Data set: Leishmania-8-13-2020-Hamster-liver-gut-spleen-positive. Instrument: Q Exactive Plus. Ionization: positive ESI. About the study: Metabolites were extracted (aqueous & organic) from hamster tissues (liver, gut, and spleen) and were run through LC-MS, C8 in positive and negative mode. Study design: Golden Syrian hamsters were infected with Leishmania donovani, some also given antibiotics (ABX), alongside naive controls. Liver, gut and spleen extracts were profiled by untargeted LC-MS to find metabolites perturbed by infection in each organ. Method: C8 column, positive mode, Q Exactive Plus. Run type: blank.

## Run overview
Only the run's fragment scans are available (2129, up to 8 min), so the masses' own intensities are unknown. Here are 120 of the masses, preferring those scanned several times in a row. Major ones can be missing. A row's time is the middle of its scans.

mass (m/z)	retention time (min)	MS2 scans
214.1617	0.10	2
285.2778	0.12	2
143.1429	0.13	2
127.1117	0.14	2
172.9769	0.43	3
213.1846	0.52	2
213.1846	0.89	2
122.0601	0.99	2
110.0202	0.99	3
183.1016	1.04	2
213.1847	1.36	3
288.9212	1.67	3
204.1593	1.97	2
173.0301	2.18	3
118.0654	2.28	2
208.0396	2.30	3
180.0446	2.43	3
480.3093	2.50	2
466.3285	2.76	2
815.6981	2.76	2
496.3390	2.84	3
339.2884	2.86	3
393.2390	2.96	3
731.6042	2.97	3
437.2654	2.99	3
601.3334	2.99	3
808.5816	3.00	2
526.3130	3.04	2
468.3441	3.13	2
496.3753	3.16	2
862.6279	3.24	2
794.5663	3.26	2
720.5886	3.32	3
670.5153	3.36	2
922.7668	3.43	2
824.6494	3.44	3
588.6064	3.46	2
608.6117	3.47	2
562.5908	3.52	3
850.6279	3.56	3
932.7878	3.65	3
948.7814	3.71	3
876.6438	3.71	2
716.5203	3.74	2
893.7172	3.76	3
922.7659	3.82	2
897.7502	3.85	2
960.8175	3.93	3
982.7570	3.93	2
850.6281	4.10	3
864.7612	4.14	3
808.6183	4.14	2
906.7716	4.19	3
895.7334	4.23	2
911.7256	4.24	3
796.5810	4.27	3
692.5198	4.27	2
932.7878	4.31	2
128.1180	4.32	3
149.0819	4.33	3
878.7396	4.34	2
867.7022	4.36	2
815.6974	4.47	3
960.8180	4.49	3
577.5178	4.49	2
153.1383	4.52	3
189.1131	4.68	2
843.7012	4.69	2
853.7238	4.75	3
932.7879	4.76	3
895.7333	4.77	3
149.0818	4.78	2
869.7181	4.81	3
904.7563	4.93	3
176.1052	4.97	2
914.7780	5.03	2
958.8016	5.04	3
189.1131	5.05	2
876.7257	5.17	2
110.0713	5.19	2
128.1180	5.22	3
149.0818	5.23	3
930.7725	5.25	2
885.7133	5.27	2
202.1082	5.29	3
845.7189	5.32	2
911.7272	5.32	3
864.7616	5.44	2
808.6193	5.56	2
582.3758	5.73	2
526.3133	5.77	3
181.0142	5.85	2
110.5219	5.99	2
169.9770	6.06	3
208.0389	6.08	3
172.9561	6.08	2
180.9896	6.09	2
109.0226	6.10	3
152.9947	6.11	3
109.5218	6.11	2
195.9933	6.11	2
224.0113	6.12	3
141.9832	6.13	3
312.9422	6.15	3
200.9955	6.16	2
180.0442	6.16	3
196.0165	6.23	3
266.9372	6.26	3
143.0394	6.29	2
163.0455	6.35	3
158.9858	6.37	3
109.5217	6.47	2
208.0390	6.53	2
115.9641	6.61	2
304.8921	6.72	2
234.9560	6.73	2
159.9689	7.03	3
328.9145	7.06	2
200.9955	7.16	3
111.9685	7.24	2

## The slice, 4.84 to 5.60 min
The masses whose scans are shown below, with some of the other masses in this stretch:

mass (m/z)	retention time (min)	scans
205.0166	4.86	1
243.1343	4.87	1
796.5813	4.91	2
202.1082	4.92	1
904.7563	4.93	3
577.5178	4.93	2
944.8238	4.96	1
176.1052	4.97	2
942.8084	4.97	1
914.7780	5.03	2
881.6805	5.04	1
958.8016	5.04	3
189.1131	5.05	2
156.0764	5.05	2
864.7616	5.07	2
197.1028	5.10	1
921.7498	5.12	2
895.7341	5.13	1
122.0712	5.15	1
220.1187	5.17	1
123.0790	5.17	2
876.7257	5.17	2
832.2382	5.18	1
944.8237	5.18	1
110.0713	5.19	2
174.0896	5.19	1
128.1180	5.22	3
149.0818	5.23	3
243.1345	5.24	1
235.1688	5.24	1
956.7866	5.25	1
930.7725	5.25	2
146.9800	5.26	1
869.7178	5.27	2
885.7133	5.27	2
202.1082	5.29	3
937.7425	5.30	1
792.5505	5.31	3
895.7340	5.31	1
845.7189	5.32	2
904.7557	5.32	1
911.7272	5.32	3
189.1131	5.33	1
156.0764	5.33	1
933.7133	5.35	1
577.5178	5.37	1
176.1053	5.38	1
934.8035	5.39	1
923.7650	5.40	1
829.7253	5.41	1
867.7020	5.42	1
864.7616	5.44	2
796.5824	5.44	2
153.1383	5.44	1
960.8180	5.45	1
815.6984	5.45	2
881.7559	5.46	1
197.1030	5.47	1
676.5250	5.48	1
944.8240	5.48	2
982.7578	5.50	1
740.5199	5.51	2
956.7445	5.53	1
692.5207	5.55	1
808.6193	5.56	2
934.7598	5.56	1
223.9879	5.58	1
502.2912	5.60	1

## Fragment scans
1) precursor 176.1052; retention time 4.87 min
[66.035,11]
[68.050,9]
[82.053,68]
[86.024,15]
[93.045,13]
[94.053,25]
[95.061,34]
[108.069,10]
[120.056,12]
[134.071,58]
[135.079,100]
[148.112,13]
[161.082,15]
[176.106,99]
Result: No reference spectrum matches. Formula: undetermined. Mass differences fit CO to 148.112. By mass alone: 148.112 C10H14N+, 134.071 C7H8N3+, 120.056 C6H6N3+, 86.024 C3H4NO2+, 68.050 C4H6N+, 66.035 C4H4N+.

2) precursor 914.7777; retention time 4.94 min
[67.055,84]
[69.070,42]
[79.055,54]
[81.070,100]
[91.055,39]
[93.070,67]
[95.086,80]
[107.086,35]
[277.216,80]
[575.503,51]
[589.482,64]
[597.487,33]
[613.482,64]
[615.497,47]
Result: Ion formula probably C57H104NO7+.
Assigned peaks:
- 67.055: C5H7+
- 69.070: C5H9+
- 79.055: C6H7+
- 81.070: C6H9+
- 91.055: C7H7+
- 93.070: C7H9+
- 95.086: C7H11+
- 107.086: C8H11+
- 277.216: C18H29O2+
- 575.503: C37H67O4+
- 597.487: C39H65O4+

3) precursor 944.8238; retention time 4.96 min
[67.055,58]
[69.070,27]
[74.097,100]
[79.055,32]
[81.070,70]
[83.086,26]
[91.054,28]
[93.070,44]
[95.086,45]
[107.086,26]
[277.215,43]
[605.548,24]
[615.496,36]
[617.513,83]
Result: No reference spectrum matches. Formula: undetermined. By mass alone: 107.086 C8H11+, 95.086 C7H11+, 93.070 C7H9+, 91.054 C7H7+, 83.086 C6H11+, 81.070 C6H9+, 79.055 C6H7+, 74.097 C4H12N+, 69.070 C5H9+, 67.055 C5H7+. Commonly read as 91.054 (benzyl or tropylium), though other structures fit.

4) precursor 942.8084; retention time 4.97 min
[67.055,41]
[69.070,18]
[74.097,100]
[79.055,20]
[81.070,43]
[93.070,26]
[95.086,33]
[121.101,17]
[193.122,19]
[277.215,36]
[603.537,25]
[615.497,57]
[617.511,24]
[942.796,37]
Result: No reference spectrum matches. Formula: undetermined. By mass alone: 121.101 C9H13+, 95.086 C7H11+, 93.070 C7H9+, 81.070 C6H9+, 79.055 C6H7+, 74.097 C4H12N+, 69.070 C5H9+, 67.055 C5H7+.

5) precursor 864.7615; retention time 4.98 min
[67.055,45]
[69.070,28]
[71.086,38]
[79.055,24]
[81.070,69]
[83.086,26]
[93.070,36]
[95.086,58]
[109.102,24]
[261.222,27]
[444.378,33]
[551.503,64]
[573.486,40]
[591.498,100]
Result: Likely formula C53H98O7 ([M+NH4]+, ion C53H102NO7+).
Assigned peaks:
- 67.055: C5H7+
- 69.070: C5H9+
- 71.086: C5H11+
- 79.055: C6H7+
- 81.070: C6H9+
- 83.086: C6H11+
- 93.070: C7H9+
- 95.086: C7H11+
- 109.102: C8H13+
- 261.222: C18H29O+
- 444.378: C33H48+•
- 551.503: C35H67O4+
- 591.498: C37H67O5+

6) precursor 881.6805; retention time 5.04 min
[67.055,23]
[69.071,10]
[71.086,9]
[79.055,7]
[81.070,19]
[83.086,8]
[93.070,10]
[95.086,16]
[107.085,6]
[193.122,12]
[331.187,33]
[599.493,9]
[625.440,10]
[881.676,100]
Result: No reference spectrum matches. Formula: undetermined. By mass alone: 107.085 C8H11+, 95.086 C7H11+, 93.070 C7H9+, 83.086 C6H11+, 81.070 C6H9+, 79.055 C6H7+, 71.086 C5H11+, 69.071 C5H9+, 67.055 C5H7+.

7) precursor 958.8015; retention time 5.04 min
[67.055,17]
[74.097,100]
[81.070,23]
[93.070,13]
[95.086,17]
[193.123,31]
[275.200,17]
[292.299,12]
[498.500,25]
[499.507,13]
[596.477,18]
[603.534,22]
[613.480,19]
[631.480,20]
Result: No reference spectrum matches. Formula: undetermined. By mass alone: 95.086 C7H11+, 93.070 C7H9+, 81.070 C6H9+, 74.097 C4H12N+, 67.055 C5H7+.

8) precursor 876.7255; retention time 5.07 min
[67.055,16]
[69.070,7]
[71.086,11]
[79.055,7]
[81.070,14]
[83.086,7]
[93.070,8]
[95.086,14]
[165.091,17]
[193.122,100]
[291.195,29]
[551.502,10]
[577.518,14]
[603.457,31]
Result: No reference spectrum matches. Formula: undetermined. By mass alone: 95.086 C7H11+, 93.070 C7H9+, 83.086 C6H11+, 81.070 C6H9+, 79.055 C6H7+, 71.086 C5H11+, 69.070 C5H9+, 67.055 C5H7+.

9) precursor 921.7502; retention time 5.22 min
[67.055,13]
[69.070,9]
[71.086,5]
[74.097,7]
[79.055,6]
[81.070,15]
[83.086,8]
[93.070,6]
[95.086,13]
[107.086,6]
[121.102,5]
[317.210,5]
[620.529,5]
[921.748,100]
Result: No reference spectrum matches. Formula: undetermined. By mass alone: 121.102 C9H13+, 107.086 C8H11+, 95.086 C7H11+, 93.070 C7H9+, 83.086 C6H11+, 81.070 C6H9+, 79.055 C6H7+, 74.097 C4H12N+, 71.086 C5H11+, 69.070 C5H9+, 67.055 C5H7+.

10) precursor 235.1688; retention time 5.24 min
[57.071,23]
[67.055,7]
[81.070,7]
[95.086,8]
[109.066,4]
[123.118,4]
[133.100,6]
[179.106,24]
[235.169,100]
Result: Likely 3,5-Ditert-butyl-4-hydroxybenzaldehyde, CC(C)(C)c1cc(C=O)cc(C(C)(C)C)c1O (C15H22O2, [M+H]+).
Candidates for C15H22O2 [M+H]+, with the chance of each:
- 0.83 3,5-Ditert-butyl-4-hydroxybenzaldehyde, CC(C)(C)c1cc(C=O)cc(C(C)(C)C)c1O
- 0.06 3,5-Di-tert-butylsalicylaldehyde, CC(C)(C)c1cc(C=O)c(O)c(C(C)(C)C)c1
- 0.11 none of these
Assigned peaks:
- 57.071: C4H9+ from *C(C)(C)C
- 67.055: C5H7+
- 81.070: C6H9+
- 95.086: C7H11+
- 109.066: C7H9O+
- 123.118: C9H15+
- 179.106: C11H15O2+ from *c1cc(C=O)cc(C(C)(C)C)c1O
- 235.169: precursor

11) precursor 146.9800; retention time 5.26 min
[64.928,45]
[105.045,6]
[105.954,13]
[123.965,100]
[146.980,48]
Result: Likely magnesium adduct ion: MgC2H4N2O2Cl+.

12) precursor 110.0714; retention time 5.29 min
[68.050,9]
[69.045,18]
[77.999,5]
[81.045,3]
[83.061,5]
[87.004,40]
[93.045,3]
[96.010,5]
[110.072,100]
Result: Ion formula probably C5H8N3+.

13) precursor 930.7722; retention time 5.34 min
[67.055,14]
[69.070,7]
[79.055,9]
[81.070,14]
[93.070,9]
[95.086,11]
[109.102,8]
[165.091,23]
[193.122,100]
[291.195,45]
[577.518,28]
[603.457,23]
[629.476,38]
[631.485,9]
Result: Likely formula C57H100O8 ([M+NH4]+, ion C57H104NO8+). This scan alone may not settle the call.
Assigned peaks:
- 67.055: C5H7+
- 69.070: C5H9+
- 79.055: C6H7+
- 81.070: C6H9+
- 93.070: C7H9+
- 95.086: C7H11+
- 109.102: C8H13+
- 165.091: C10H13O2+
- 193.122: C12H17O2+
- 577.518: C37H69O4+

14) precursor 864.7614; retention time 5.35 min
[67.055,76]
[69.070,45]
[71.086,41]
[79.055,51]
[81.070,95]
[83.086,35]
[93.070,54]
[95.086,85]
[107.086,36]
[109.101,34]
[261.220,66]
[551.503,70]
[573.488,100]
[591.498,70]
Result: Likely formula C53H98O7 ([M+NH4]+, ion C53H102NO7+).
Assigned peaks:
- 67.055: C5H7+
- 69.070: C5H9+
- 71.086: C5H11+
- 79.055: C6H7+
- 81.070: C6H9+
- 83.086: C6H11+
- 93.070: C7H9+
- 95.086: C7H11+
- 107.086: C8H11+
- 109.101: C8H13+
- 551.503: C35H67O4+
- 591.498: C37H67O5+

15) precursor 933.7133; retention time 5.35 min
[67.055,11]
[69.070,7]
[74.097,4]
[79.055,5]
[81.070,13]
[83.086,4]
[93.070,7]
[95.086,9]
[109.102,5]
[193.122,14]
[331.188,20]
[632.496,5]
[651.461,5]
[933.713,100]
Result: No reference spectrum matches. Formula: undetermined. By mass alone: 109.102 C8H13+, 95.086 C7H11+, 93.070 C7H9+, 83.086 C6H11+, 81.070 C6H9+, 79.055 C6H7+, 74.097 C4H12N+, 69.070 C5H9+, 67.055 C5H7+.

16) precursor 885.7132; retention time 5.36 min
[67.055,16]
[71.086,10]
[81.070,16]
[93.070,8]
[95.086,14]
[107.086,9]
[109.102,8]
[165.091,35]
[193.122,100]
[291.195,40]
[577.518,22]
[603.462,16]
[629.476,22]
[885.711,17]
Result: Ion formula probably C55H97O8+.
Assigned peaks:
- 67.055: C5H7+
- 71.086: C5H11+
- 81.070: C6H9+
- 93.070: C7H9+
- 95.086: C7H11+
- 107.086: C8H11+
- 109.102: C8H13+
- 165.091: C10H13O2+
- 193.122: C12H17O2+
- 603.462: C37H63O6+
- 885.711: precursor

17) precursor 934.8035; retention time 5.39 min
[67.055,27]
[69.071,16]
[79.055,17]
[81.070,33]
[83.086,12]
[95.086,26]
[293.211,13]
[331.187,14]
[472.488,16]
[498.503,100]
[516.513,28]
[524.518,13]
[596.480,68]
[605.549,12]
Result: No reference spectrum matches. Formula: undetermined. By mass alone: 95.086 C7H11+, 83.086 C6H11+, 81.070 C6H9+, 79.055 C6H7+, 69.071 C5H9+, 67.055 C5H7+.

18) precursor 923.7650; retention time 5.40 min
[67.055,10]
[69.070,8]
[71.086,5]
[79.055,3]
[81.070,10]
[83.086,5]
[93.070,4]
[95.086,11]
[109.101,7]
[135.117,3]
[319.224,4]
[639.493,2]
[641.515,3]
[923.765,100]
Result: Ion formula probably C57H104NaO7+.
Assigned peaks:
- 67.055: C5H7+
- 69.070: C5H9+
- 71.086: C5H11+
- 79.055: C6H7+
- 81.070: C6H9+
- 83.086: C6H11+
- 93.070: C7H9+
- 95.086: C7H11+
- 109.101: C8H13+
- 135.117: C10H15+
- 923.765: precursor

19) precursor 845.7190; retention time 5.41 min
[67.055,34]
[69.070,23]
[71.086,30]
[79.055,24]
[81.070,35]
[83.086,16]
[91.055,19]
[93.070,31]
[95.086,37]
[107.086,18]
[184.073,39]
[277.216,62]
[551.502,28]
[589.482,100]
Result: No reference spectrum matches. Formula: undetermined. By mass alone: 107.086 C8H11+, 95.086 C7H11+, 93.070 C7H9+, 91.055 C7H7+, 83.086 C6H11+, 81.070 C6H9+, 79.055 C6H7+, 71.086 C5H11+, 69.070 C5H9+, 67.055 C5H7+. Commonly read as 91.055 (benzyl or tropylium), though other structures fit.

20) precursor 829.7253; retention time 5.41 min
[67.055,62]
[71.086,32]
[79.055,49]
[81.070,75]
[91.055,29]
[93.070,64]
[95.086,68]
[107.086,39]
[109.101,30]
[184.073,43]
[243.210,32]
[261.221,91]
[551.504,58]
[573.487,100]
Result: Appears at about the same time as scan 14, and the two masses fit one molecule, C53H98O7, as [M+NH4]+ there and [M+H-H2O]+ here. Going by this scan only: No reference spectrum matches. Formula: undetermined. By mass alone: 109.101 C8H13+, 107.086 C8H11+, 95.086 C7H11+, 93.070 C7H9+, 91.055 C7H7+, 81.070 C6H9+, 79.055 C6H7+, 71.086 C5H11+, 67.055 C5H7+. Commonly read as 91.055 (benzyl or tropylium), though other structures fit.

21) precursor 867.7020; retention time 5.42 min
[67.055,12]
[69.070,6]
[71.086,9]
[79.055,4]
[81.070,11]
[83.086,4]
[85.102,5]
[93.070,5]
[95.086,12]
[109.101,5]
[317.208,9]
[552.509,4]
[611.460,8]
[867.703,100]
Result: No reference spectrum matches. Formula: undetermined. By mass alone: 109.101 C8H13+, 95.086 C7H11+, 93.070 C7H9+, 85.102 C6H13+, 83.086 C6H11+, 81.070 C6H9+, 79.055 C6H7+, 71.086 C5H11+, 69.070 C5H9+, 67.055 C5H7+.

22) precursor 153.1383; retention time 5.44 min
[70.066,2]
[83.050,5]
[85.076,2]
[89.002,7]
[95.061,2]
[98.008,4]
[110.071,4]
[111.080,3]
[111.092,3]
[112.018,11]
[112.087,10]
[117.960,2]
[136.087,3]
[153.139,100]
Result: Ion formula C9H17N2+; adduct and structure open. Another ion of the same compound would help confirm this.

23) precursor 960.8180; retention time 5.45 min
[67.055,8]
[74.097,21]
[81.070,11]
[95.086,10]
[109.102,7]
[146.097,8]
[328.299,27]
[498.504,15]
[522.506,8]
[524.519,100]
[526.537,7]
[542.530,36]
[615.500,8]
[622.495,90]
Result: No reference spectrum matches. Formula: undetermined. By mass alone: 146.097 C10H12N+, 109.102 C8H13+, 95.086 C7H11+, 81.070 C6H9+, 74.097 C4H12N+, 67.055 C5H7+.

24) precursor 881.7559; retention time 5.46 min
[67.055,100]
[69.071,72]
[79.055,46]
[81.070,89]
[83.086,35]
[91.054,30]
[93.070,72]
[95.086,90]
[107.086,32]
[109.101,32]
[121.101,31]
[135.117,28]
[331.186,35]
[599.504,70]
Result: Likely formula C55H102O6 ([M+Na]+, ion C55H102NaO6+). Likely class: Glycerolipids. This scan alone may not settle the call.
Assigned peaks:
- 67.055: C5H7+
- 69.071: C5H9+
- 79.055: C6H7+
- 81.070: C6H9+
- 83.086: C6H11+
- 91.054: C7H7+
- 93.070: C7H9+
- 95.086: C7H11+
- 107.086: C8H11+
- 109.101: C8H13+
- 121.101: C9H13+
- 135.117: C10H15+

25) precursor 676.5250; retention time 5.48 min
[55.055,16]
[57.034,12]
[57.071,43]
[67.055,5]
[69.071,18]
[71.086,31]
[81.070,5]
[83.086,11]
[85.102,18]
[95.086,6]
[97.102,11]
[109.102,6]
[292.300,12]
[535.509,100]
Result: Tentatively the lipid PE O-32:1 (C37H74NO7P, [M+H]+).
Assigned peaks:
- 55.055: C4H7+
- 57.034: C3H5O+
- 57.071: C4H9+
- 67.055: C5H7+
- 69.071: C5H9+
- 71.086: C5H11+
- 81.070: C6H9+
- 83.086: C6H11+
- 85.102: C6H13+
- 95.086: C7H11+
- 97.102: C7H13+
- 109.102: C8H13+
- 292.300: C20H38N+
- 535.509: C35H67O3+

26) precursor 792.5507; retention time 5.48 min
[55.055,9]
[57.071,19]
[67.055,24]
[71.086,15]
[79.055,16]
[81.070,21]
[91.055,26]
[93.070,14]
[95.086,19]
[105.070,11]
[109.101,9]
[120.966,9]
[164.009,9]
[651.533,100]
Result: Ion formula C45H79NO8P+; adduct and structure open. Likely class: Glycerophospholipids.
Assigned peaks:
- 55.055: C4H7+
- 57.071: C4H9+
- 67.055: C5H7+
- 71.086: C5H11+
- 79.055: C6H7+
- 81.070: C6H9+
- 91.055: C7H7+
- 93.070: C7H9+
- 95.086: C7H11+
- 105.070: C8H9+
- 109.101: C8H13+

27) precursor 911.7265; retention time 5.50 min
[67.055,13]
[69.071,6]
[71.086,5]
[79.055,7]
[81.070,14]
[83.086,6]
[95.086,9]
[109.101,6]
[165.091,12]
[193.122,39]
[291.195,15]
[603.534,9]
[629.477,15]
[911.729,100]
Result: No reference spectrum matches. Formula: undetermined. By mass alone: 109.101 C8H13+, 95.086 C7H11+, 83.086 C6H11+, 81.070 C6H9+, 79.055 C6H7+, 71.086 C5H11+, 69.071 C5H9+, 67.055 C5H7+.

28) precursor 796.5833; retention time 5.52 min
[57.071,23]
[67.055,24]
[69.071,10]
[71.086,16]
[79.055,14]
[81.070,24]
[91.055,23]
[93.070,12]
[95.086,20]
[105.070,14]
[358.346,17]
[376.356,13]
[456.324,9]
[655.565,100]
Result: Ion formula C45H83NO8P+; adduct and structure open. Likely class: Glycerophospholipids.
Assigned peaks:
- 57.071: C4H9+
- 67.055: C5H7+
- 69.071: C5H9+
- 71.086: C5H11+
- 79.055: C6H7+
- 81.070: C6H9+
- 91.055: C7H7+
- 93.070: C7H9+
- 95.086: C7H11+
- 105.070: C8H9+
- 358.346: C25H44N+
- 456.324: C25H47NO4P+

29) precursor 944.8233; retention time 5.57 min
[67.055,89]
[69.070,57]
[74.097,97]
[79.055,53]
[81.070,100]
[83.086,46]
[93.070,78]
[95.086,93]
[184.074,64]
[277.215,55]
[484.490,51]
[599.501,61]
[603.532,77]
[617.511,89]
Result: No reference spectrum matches. Formula: undetermined. By mass alone: 95.086 C7H11+, 93.070 C7H9+, 83.086 C6H11+, 81.070 C6H9+, 79.055 C6H7+, 74.097 C4H12N+, 69.070 C5H9+, 67.055 C5H7+.

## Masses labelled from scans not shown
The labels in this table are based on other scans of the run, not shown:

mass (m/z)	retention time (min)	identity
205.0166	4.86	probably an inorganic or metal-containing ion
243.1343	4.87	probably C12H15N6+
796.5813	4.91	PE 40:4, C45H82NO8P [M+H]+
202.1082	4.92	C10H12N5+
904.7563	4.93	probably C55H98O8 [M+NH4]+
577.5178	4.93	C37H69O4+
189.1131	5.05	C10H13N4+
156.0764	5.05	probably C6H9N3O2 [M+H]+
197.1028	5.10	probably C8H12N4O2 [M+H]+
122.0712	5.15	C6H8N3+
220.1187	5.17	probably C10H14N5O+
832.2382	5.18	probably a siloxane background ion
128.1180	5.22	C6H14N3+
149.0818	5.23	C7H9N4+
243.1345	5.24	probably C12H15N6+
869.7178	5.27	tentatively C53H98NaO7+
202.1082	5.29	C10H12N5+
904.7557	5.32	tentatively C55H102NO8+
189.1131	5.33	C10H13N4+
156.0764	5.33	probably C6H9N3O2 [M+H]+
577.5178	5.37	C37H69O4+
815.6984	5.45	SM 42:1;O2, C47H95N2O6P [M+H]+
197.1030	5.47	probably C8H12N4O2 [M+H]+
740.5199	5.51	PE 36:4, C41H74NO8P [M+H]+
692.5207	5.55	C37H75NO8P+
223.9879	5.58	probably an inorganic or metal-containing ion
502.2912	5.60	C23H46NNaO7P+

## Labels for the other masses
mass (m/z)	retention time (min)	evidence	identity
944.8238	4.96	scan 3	unlabelled
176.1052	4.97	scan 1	unlabelled
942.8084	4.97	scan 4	unlabelled
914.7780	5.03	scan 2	tentatively C57H104NO7+
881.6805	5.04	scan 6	unlabelled
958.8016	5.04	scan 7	unlabelled
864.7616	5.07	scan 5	probably C53H98O7 [M+NH4]+
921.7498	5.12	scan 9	unlabelled
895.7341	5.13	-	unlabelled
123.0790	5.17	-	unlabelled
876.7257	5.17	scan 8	unlabelled
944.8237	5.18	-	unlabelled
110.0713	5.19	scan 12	tentatively C5H8N3+
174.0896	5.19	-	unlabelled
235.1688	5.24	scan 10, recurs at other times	likely 3,5-Ditert-butyl-4-hydroxybenzaldehyde, C15H22O2 [M+H]+, usually a lab contaminant (perhaps background, or a peak's tail)
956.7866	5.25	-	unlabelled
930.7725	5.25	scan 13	probably C57H100O8 [M+NH4]+
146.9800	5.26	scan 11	probably a magnesium adduct ion
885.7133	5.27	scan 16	tentatively C55H97O8+
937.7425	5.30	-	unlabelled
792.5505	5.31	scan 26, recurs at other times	C45H79NO8P+ (perhaps background, or a peak's tail)
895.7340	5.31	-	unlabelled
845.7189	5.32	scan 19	unlabelled
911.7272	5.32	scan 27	unlabelled
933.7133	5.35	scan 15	unlabelled
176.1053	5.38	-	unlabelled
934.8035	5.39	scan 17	unlabelled
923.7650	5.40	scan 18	tentatively C57H104NaO7+
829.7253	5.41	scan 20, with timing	probably [M+H-H2O]+ of the molecule that gives 864.7616 (C53H98O7)
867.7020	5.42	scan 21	unlabelled
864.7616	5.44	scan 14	probably C53H98O7 [M+NH4]+
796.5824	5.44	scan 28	C45H83NO8P+
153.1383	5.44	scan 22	probably C9H17N2+
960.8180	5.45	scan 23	unlabelled
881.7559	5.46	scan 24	probably C55H102O6 [M+Na]+
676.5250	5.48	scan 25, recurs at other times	tentatively PE O-32:1, C37H74NO7P [M+H]+ (perhaps background, or a peak's tail)
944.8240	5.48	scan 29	unlabelled
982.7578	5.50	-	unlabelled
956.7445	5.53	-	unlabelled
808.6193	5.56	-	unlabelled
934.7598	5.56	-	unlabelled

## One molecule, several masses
- At 5.44 min, 2 masses probably come from one molecule, C53H98O7: 864.7616 [M+NH4]+ and 829.7253 [M+H-H2O]+.